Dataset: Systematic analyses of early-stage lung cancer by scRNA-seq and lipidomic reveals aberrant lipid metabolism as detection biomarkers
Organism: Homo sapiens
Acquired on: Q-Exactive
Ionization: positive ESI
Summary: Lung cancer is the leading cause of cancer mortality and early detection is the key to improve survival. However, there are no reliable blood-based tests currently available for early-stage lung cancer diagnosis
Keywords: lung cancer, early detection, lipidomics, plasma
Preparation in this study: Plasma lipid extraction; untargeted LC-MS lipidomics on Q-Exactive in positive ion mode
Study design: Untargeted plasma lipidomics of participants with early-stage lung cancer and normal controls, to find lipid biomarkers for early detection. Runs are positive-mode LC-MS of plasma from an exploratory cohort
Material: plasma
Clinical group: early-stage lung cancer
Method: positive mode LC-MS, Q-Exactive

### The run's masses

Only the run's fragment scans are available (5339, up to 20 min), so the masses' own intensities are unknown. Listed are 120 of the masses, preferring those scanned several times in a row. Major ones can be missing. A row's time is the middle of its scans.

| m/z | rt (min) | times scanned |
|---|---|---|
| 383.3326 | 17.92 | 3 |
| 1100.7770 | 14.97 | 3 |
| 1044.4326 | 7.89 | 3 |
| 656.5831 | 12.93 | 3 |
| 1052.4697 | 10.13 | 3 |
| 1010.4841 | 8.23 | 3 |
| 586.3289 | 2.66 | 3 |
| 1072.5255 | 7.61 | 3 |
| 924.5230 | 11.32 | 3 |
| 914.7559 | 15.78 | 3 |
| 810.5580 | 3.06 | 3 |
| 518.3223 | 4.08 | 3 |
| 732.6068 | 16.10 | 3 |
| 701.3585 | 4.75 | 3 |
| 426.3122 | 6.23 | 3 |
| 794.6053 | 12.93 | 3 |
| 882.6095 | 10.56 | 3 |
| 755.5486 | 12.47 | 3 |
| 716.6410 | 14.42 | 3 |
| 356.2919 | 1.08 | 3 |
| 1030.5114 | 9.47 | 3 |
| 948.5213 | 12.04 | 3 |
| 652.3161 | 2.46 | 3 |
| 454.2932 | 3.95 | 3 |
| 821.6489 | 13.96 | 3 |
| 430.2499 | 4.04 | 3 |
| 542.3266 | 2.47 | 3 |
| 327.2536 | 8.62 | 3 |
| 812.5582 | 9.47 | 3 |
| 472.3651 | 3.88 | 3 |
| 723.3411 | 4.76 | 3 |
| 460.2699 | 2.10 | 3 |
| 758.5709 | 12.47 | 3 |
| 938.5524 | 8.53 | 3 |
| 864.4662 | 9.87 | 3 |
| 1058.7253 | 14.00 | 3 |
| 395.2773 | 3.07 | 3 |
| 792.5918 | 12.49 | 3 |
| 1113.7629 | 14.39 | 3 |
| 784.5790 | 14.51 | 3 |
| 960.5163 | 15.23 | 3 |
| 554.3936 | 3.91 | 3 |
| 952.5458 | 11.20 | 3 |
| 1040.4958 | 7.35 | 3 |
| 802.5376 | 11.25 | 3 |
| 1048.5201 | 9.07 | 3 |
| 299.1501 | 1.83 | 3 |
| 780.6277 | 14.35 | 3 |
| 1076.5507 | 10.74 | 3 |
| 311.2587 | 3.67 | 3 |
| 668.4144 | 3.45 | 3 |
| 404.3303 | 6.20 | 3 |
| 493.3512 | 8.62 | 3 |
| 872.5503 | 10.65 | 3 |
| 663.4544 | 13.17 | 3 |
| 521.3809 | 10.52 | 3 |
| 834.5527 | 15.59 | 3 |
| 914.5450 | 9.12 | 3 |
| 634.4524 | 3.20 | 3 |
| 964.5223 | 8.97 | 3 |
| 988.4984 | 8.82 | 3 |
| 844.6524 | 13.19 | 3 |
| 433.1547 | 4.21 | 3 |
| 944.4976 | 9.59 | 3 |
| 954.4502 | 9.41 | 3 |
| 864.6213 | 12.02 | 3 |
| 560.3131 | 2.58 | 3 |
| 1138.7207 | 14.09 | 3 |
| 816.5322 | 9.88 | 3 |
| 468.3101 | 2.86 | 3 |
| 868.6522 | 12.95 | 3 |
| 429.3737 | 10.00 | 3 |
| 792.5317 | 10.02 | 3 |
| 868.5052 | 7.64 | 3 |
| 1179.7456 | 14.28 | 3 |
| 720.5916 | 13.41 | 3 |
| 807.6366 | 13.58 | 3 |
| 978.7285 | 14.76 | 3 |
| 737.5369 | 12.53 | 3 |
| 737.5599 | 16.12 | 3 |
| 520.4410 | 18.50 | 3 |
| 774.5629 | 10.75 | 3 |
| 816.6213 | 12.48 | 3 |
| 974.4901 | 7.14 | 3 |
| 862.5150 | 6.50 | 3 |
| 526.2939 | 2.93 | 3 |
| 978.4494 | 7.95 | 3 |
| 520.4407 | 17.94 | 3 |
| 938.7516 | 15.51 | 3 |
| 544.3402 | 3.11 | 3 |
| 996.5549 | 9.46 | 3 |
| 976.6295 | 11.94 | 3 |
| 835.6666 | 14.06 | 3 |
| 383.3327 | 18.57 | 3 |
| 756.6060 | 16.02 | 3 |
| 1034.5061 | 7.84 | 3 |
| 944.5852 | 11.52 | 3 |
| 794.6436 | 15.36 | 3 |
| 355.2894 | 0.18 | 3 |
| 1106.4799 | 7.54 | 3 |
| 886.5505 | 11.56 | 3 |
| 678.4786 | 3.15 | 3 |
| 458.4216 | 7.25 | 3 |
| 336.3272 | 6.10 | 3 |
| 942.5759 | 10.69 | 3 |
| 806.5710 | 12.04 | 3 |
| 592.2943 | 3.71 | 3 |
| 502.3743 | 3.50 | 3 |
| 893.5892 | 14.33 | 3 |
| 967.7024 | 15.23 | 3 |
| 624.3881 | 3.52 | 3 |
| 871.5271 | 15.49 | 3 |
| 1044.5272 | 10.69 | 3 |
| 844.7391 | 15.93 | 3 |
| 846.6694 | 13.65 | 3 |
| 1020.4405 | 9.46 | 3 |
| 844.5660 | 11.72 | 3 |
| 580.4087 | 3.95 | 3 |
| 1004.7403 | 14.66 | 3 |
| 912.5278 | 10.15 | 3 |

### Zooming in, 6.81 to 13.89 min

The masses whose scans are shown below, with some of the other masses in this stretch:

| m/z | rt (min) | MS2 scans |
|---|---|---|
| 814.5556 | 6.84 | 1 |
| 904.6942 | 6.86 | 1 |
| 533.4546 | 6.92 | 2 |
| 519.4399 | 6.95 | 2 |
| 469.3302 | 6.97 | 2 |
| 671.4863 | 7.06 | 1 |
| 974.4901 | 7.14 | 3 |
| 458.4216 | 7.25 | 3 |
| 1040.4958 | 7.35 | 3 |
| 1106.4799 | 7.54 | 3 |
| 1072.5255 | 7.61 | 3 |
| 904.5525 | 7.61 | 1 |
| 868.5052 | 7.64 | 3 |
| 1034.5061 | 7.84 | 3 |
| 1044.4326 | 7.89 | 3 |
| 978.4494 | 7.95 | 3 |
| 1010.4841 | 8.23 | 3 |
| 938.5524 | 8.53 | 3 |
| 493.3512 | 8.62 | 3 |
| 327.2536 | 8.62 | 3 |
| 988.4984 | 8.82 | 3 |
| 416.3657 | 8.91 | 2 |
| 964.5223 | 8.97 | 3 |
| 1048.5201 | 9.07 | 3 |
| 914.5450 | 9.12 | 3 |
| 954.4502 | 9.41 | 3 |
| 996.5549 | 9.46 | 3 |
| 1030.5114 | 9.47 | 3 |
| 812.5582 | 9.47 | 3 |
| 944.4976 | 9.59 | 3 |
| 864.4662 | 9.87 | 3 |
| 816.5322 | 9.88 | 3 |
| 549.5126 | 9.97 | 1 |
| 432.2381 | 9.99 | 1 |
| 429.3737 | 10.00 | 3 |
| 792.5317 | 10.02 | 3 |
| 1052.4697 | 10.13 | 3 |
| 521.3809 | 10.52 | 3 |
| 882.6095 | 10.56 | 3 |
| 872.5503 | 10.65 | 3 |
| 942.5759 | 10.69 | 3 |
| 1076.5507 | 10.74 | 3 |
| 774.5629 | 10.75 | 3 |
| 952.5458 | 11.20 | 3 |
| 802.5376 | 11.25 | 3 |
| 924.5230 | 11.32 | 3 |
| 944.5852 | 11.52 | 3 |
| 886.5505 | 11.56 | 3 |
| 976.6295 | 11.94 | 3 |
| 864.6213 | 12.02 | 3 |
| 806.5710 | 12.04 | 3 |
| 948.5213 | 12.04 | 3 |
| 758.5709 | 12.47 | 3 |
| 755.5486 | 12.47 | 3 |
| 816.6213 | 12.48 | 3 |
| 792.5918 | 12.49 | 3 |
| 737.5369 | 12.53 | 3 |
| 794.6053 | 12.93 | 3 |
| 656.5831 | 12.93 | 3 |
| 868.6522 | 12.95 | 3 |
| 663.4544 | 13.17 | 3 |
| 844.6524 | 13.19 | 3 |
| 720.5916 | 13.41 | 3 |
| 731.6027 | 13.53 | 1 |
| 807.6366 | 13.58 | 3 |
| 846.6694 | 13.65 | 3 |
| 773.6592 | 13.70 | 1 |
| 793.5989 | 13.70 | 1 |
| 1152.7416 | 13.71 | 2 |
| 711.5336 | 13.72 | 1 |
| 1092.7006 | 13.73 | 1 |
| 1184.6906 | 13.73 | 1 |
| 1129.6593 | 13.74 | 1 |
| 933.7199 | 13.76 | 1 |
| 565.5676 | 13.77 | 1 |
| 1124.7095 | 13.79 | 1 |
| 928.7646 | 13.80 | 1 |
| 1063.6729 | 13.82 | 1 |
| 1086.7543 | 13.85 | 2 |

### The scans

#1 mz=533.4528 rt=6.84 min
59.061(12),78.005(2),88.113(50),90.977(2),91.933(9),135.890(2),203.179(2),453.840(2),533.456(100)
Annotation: Ion formula C32H62NaO4+; adduct and structure open. This ion alone may not settle the call.

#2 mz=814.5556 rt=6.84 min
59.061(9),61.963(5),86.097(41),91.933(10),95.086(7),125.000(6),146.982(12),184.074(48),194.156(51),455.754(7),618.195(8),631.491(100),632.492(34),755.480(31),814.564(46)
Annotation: Probably PC 34:1;O2, C42H82NO10P, as [M+Na]+. Estimated probability 0.76.
Fragment ions:
  814.564 precursor
  632.492 C36H67NNaO6+
  194.156 C12H20NO+
  146.982 C2H5NaO4P+
  95.086 C7H11+
  86.097 C5H12N+

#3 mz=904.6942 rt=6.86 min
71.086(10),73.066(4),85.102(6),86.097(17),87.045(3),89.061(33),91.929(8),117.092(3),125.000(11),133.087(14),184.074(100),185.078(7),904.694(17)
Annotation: Small ions: 89.061 C4H9O2+, 86.097 C5H12N+, 85.102 C6H13+, 71.086 C5H11+. Possible markers: 89.061 (polyethylene glycol unit). No confident formula. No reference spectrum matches.

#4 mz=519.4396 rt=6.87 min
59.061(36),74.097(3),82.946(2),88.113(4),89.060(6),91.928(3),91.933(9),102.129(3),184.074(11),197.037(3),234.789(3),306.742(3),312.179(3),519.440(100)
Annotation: Small ions: 102.129 C6H16N+, 89.060 C4H9O2+, 88.113 C5H14N+, 74.097 C4H12N+, 59.061 C2H7N2+. Possible markers: 89.060 (polyethylene glycol unit). No confident formula. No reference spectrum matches.

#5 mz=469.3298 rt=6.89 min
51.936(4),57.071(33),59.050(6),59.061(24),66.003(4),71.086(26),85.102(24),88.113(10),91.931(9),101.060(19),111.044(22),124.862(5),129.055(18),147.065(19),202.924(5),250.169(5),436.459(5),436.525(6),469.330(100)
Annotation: Tentative composition C28H46NaO4+. This ion alone may not settle the call. Estimated probability 0.75.
Fragment ions:
  469.330 precursor
  147.065 C6H11O4+
  129.055 C6H9O3+
  111.044 C6H7O2+
  101.060 C5H9O2+
  85.102 C6H13+
  71.086 C5H11+
  59.050 C3H7O+
  57.071 C4H9+

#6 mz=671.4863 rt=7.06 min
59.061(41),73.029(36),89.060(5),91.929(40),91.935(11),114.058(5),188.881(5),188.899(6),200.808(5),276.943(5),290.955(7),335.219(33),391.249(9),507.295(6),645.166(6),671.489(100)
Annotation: Small ions: 89.060 C4H9O2+, 73.029 C3H5O2+, 59.061 C2H7N2+. No confident formula. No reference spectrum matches.

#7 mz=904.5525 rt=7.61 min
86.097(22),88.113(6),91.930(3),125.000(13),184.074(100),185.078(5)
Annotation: Small ions: 88.113 C5H14N+, 86.097 C5H12N+. No confident formula. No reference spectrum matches.

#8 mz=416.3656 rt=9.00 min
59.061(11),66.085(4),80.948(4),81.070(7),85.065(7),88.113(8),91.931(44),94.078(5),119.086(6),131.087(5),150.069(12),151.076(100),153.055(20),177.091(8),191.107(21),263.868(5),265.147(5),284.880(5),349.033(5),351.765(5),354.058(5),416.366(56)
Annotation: Small ions: 119.086 C9H11+, 88.113 C5H14N+, 81.070 C6H9+, 59.061 C2H7N2+. No confident formula. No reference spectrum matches.

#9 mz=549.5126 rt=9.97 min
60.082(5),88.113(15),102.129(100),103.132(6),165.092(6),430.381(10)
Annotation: Candidate ion formulas, none certain: C31H70N2O3P+ 0.51. If C31H70N2O3P+: assigned ions: 102.129 C6H16N+, 88.113 C5H14N+, 60.082 C3H10N+. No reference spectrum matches.

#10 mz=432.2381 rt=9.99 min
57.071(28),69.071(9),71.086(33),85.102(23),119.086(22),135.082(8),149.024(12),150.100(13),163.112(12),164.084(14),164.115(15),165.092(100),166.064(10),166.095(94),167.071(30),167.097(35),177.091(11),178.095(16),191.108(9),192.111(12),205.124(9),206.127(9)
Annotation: Tentative composition C24H34NO6+. Estimated probability 0.73.
Fragment ions:
  205.124 C13H17O2+
  191.108 C12H15O2+
  177.091 C11H13O2+
  167.071 C9H11O3+
  165.092 C10H13O2+
  164.084 C10H12O2+•
  163.112 C11H15O+
  149.024 C8H5O3+
  135.082 C9H11O+
  119.086 C9H11+
  85.102 C6H13+
  71.086 C5H11+
  69.071 C5H9+
  57.071 C4H9+

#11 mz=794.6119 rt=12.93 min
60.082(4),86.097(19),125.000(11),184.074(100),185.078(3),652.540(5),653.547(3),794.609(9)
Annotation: Lipid PC O-38:5 (C46H84NO7P, [M+H]+); chains and positions are not fixed. Estimated probability 0.93.
Fragment ions:
  794.609 precursor
  125.000 C2H6O4P+
  86.097 C5H12N+

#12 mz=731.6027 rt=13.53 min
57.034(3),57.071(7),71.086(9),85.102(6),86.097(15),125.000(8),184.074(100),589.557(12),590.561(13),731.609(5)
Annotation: Tentative composition C41H84N2O6P+. A better scan would help confirm this. Estimated probability 0.79.
Fragment ions:
  731.609 precursor
  125.000 C2H6O4P+
  86.097 C5H12N+
  85.102 C6H13+
  71.086 C5H11+
  57.071 C4H9+

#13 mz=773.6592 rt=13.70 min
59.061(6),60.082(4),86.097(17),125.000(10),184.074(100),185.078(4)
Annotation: Likely formula C44H89N2O6P ([M+H]+, ion C44H90N2O6P+). Estimated probability 0.96.
Fragment ions:
  125.000 C2H6O4P+
  86.097 C5H12N+
  59.061 C2H7N2+

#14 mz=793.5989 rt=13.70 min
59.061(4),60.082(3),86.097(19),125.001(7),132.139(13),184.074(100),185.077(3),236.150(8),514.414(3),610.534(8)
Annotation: Small ions: 132.139 C7H18NO+, 86.097 C5H12N+. No confident formula. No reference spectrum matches.

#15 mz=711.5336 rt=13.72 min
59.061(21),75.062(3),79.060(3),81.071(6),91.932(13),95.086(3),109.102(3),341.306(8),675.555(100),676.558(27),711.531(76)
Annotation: Small ions: 81.071 C6H9+, 59.061 C2H7N2+. No confident formula. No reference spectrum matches.

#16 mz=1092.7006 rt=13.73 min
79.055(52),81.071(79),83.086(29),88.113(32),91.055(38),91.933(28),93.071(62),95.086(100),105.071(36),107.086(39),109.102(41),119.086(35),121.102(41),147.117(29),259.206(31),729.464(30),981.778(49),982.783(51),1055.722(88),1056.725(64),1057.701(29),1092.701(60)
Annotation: Losses from the precursor: HCl to 1056.725. Small ions: 121.102 C9H13+, 119.086 C9H11+, 109.102 C8H13+, 107.086 C8H11+, 105.071 C8H9+, 95.086 C7H11+, 93.071 C7H9+, 91.055 C7H7+, 88.113 C5H14N+, 83.086 C6H11+, 81.071 C6H9+, 79.055 C6H7+. Possible markers: 91.055 (benzyl or tropylium). No confident formula. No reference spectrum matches.

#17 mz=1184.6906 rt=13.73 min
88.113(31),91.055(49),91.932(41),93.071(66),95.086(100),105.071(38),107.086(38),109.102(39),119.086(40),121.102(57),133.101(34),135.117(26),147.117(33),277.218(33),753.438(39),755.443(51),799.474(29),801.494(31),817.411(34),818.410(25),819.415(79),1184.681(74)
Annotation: Small ions: 135.117 C10H15+, 121.102 C9H13+, 119.086 C9H11+, 109.102 C8H13+, 107.086 C8H11+, 105.071 C8H9+, 95.086 C7H11+, 93.071 C7H9+, 91.055 C7H7+, 88.113 C5H14N+. Possible markers: 91.055 (benzyl or tropylium). No confident formula. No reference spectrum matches.

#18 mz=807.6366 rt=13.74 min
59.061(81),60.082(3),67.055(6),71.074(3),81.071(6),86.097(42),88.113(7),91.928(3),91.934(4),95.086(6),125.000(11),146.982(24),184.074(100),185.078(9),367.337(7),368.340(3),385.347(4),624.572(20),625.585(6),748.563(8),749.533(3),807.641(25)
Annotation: Tentative composition C45H89N2NaO6P+. Estimated probability 0.76.
Fragment ions:
  807.641 precursor
  748.563 C42H80NNaO6P+
  95.086 C7H11+
  88.113 C5H14N+
  86.097 C5H12N+
  81.071 C6H9+
  67.055 C5H7+
  59.061 C2H7N2+

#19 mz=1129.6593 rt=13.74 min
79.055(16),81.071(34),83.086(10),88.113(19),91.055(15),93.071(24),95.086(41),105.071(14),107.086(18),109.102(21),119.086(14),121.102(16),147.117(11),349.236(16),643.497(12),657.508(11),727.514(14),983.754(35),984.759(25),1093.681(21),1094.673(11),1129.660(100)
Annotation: Small ions: 121.102 C9H13+, 119.086 C9H11+, 109.102 C8H13+, 107.086 C8H11+, 105.071 C8H9+, 95.086 C7H11+, 93.071 C7H9+, 91.055 C7H7+, 88.113 C5H14N+, 83.086 C6H11+, 81.071 C6H9+, 79.055 C6H7+. Possible markers: 91.055 (benzyl or tropylium). No confident formula. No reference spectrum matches.

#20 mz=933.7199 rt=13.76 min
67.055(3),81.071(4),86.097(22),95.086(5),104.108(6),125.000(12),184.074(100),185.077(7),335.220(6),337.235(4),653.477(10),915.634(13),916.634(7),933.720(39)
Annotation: Small ions: 104.108 C5H14NO+, 86.097 C5H12N+. No confident formula. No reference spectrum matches.

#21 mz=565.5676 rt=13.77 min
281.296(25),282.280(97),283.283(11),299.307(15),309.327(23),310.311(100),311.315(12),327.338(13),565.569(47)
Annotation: Likely N-[2-(hexadecanoylamino)ethyl]octadecanamide, CCCCCCCCCCCCCCCCCC(=O)NCCNC(=O)CCCCCCCCCCCCCCC or a close isomer (C36H72N2O2, [M+H]+). Estimated probability 0.73. Class: Fatty Acyls.
Fragment ions:
  565.569 precursor
  327.338 C20H43N2O+
  310.311 C20H40NO+
  309.327 C20H41N2+
  299.307 C18H39N2O+
  282.280 C18H36NO+
  281.296 C18H37N2+

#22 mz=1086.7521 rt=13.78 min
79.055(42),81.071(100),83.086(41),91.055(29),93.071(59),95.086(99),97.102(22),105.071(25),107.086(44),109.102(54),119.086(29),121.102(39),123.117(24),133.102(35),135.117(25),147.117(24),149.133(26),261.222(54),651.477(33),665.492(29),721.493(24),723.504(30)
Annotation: Small ions: 135.117 C10H15+, 133.102 C10H13+, 123.117 C9H15+, 121.102 C9H13+, 119.086 C9H11+, 109.102 C8H13+, 107.086 C8H11+, 105.071 C8H9+, 97.102 C7H13+, 95.086 C7H11+, 93.071 C7H9+, 91.055 C7H7+, 83.086 C6H11+, 81.071 C6H9+, 79.055 C6H7+. Possible markers: 91.055 (benzyl or tropylium). No confident formula. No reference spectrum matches.

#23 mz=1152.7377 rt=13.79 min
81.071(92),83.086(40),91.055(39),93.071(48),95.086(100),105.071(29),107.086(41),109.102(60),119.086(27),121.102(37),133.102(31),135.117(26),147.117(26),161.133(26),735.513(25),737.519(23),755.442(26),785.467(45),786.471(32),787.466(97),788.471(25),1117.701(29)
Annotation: Losses from the precursor: H2O + NH3 to 1117.701. Small ions: 135.117 C10H15+, 133.102 C10H13+, 121.102 C9H13+, 119.086 C9H11+, 109.102 C8H13+, 107.086 C8H11+, 105.071 C8H9+, 95.086 C7H11+, 93.071 C7H9+, 91.055 C7H7+, 83.086 C6H11+, 81.071 C6H9+. Possible markers: 91.055 (benzyl or tropylium). No confident formula. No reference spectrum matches.

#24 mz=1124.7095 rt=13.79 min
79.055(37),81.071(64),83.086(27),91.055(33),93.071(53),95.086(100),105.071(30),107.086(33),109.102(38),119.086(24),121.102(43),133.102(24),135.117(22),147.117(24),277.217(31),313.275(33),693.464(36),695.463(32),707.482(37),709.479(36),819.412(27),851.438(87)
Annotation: Small ions: 147.117 C11H15+, 135.117 C10H15+, 133.102 C10H13+, 121.102 C9H13+, 119.086 C9H11+, 109.102 C8H13+, 107.086 C8H11+, 105.071 C8H9+, 95.086 C7H11+, 93.071 C7H9+, 91.055 C7H7+, 83.086 C6H11+, 81.071 C6H9+, 79.055 C6H7+. Possible markers: 91.055 (benzyl or tropylium). No confident formula. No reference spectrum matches.

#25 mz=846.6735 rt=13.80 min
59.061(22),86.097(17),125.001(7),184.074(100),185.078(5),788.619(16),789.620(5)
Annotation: Small ions: 86.097 C5H12N+, 59.061 C2H7N2+. No confident formula. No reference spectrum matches.

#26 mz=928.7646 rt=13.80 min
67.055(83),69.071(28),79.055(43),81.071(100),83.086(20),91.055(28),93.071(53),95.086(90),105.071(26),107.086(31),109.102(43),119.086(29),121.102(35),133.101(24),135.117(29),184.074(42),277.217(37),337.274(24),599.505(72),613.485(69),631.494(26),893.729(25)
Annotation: Losses from the precursor: H2O + NH3 to 893.729. Small ions: 135.117 C10H15+, 121.102 C9H13+, 119.086 C9H11+, 109.102 C8H13+, 107.086 C8H11+, 105.071 C8H9+, 95.086 C7H11+, 93.071 C7H9+, 91.055 C7H7+, 83.086 C6H11+, 81.071 C6H9+, 79.055 C6H7+, 69.071 C5H9+, 67.055 C5H7+. Possible markers: 91.055 (benzyl or tropylium). No confident formula. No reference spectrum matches.

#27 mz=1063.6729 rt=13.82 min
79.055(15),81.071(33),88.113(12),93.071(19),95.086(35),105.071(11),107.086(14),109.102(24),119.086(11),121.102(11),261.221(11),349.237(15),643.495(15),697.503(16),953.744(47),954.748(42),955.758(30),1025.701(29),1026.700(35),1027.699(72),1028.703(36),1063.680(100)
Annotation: Losses from the precursor: HCl to 1027.699. Small ions: 121.102 C9H13+, 119.086 C9H11+, 109.102 C8H13+, 107.086 C8H11+, 105.071 C8H9+, 95.086 C7H11+, 93.071 C7H9+, 88.113 C5H14N+, 81.071 C6H9+, 79.055 C6H7+. No confident formula. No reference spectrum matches.

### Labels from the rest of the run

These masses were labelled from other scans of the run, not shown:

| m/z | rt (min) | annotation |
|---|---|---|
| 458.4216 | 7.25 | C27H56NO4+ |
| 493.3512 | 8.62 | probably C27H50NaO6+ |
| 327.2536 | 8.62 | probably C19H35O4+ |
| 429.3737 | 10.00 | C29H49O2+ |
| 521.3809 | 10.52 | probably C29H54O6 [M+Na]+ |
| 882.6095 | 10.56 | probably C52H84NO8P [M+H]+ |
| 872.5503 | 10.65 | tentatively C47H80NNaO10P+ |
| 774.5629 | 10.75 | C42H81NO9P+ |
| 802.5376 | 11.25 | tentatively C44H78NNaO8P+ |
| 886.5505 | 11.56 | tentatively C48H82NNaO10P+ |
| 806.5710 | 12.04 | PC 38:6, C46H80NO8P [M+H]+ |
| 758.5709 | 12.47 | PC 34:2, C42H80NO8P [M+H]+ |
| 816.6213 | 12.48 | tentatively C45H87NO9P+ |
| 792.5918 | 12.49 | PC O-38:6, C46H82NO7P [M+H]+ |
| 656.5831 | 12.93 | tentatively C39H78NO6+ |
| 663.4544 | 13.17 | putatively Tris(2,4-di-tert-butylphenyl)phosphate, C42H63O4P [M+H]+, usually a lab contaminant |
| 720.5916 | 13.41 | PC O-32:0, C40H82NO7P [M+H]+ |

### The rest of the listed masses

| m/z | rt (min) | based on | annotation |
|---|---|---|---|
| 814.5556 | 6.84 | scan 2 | likely PC 34:1;O2, C42H82NO10P [M+Na]+ |
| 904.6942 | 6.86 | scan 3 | not assigned |
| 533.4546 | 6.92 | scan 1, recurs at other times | probably C32H62NaO4+ (perhaps background, or a peak's tail) |
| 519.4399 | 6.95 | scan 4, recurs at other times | not assigned (perhaps background, or a peak's tail) |
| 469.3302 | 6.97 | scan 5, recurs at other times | tentatively C28H46NaO4+ (perhaps background, or a peak's tail) |
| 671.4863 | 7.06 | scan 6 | not assigned |
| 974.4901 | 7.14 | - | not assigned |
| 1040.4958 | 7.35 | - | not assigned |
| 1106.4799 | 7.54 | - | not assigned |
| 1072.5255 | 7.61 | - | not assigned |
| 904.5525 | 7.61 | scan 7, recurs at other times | not assigned (perhaps background, or a peak's tail) |
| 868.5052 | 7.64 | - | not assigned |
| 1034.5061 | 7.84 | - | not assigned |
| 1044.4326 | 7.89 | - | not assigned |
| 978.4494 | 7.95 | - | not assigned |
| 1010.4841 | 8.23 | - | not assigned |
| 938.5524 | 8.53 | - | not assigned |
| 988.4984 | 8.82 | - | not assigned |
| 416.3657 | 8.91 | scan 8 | not assigned |
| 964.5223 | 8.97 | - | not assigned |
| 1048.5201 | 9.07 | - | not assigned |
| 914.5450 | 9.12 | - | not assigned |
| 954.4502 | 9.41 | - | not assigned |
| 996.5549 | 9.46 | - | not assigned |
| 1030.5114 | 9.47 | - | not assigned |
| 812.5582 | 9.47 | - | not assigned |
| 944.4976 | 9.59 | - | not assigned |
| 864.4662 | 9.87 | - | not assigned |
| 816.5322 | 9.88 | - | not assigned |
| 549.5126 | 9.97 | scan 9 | not assigned |
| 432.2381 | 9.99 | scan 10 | tentatively C24H34NO6+ |
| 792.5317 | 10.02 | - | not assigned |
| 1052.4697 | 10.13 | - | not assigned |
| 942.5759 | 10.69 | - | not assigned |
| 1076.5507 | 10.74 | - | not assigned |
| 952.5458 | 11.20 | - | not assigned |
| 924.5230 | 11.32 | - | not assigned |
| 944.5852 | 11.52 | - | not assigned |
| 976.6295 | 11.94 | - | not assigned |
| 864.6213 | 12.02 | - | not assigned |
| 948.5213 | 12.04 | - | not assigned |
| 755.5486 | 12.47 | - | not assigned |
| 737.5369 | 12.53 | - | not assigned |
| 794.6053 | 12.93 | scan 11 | PC O-38:5, C46H84NO7P [M+H]+ |
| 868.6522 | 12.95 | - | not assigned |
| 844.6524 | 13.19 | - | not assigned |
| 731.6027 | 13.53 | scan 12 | tentatively C41H84N2O6P+ |
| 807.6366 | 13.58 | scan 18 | tentatively C45H89N2NaO6P+ |
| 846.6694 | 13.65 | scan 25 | not assigned |
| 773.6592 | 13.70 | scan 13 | probably C44H89N2O6P [M+H]+ |
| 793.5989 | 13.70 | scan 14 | not assigned |
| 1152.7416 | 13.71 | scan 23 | not assigned |
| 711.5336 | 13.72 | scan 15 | not assigned |
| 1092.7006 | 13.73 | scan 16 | not assigned |
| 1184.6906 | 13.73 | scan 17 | not assigned |
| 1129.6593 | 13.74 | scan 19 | not assigned |
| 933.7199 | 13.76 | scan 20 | not assigned |
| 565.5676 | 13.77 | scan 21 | likely N-[2-(hexadecanoylamino)ethyl]octadecanamide or an isomer, C36H72N2O2 [M+H]+, usually a lab contaminant |
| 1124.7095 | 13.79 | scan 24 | not assigned |
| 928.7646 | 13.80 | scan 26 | not assigned |
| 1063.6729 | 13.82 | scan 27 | not assigned |
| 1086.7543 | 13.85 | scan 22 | not assigned |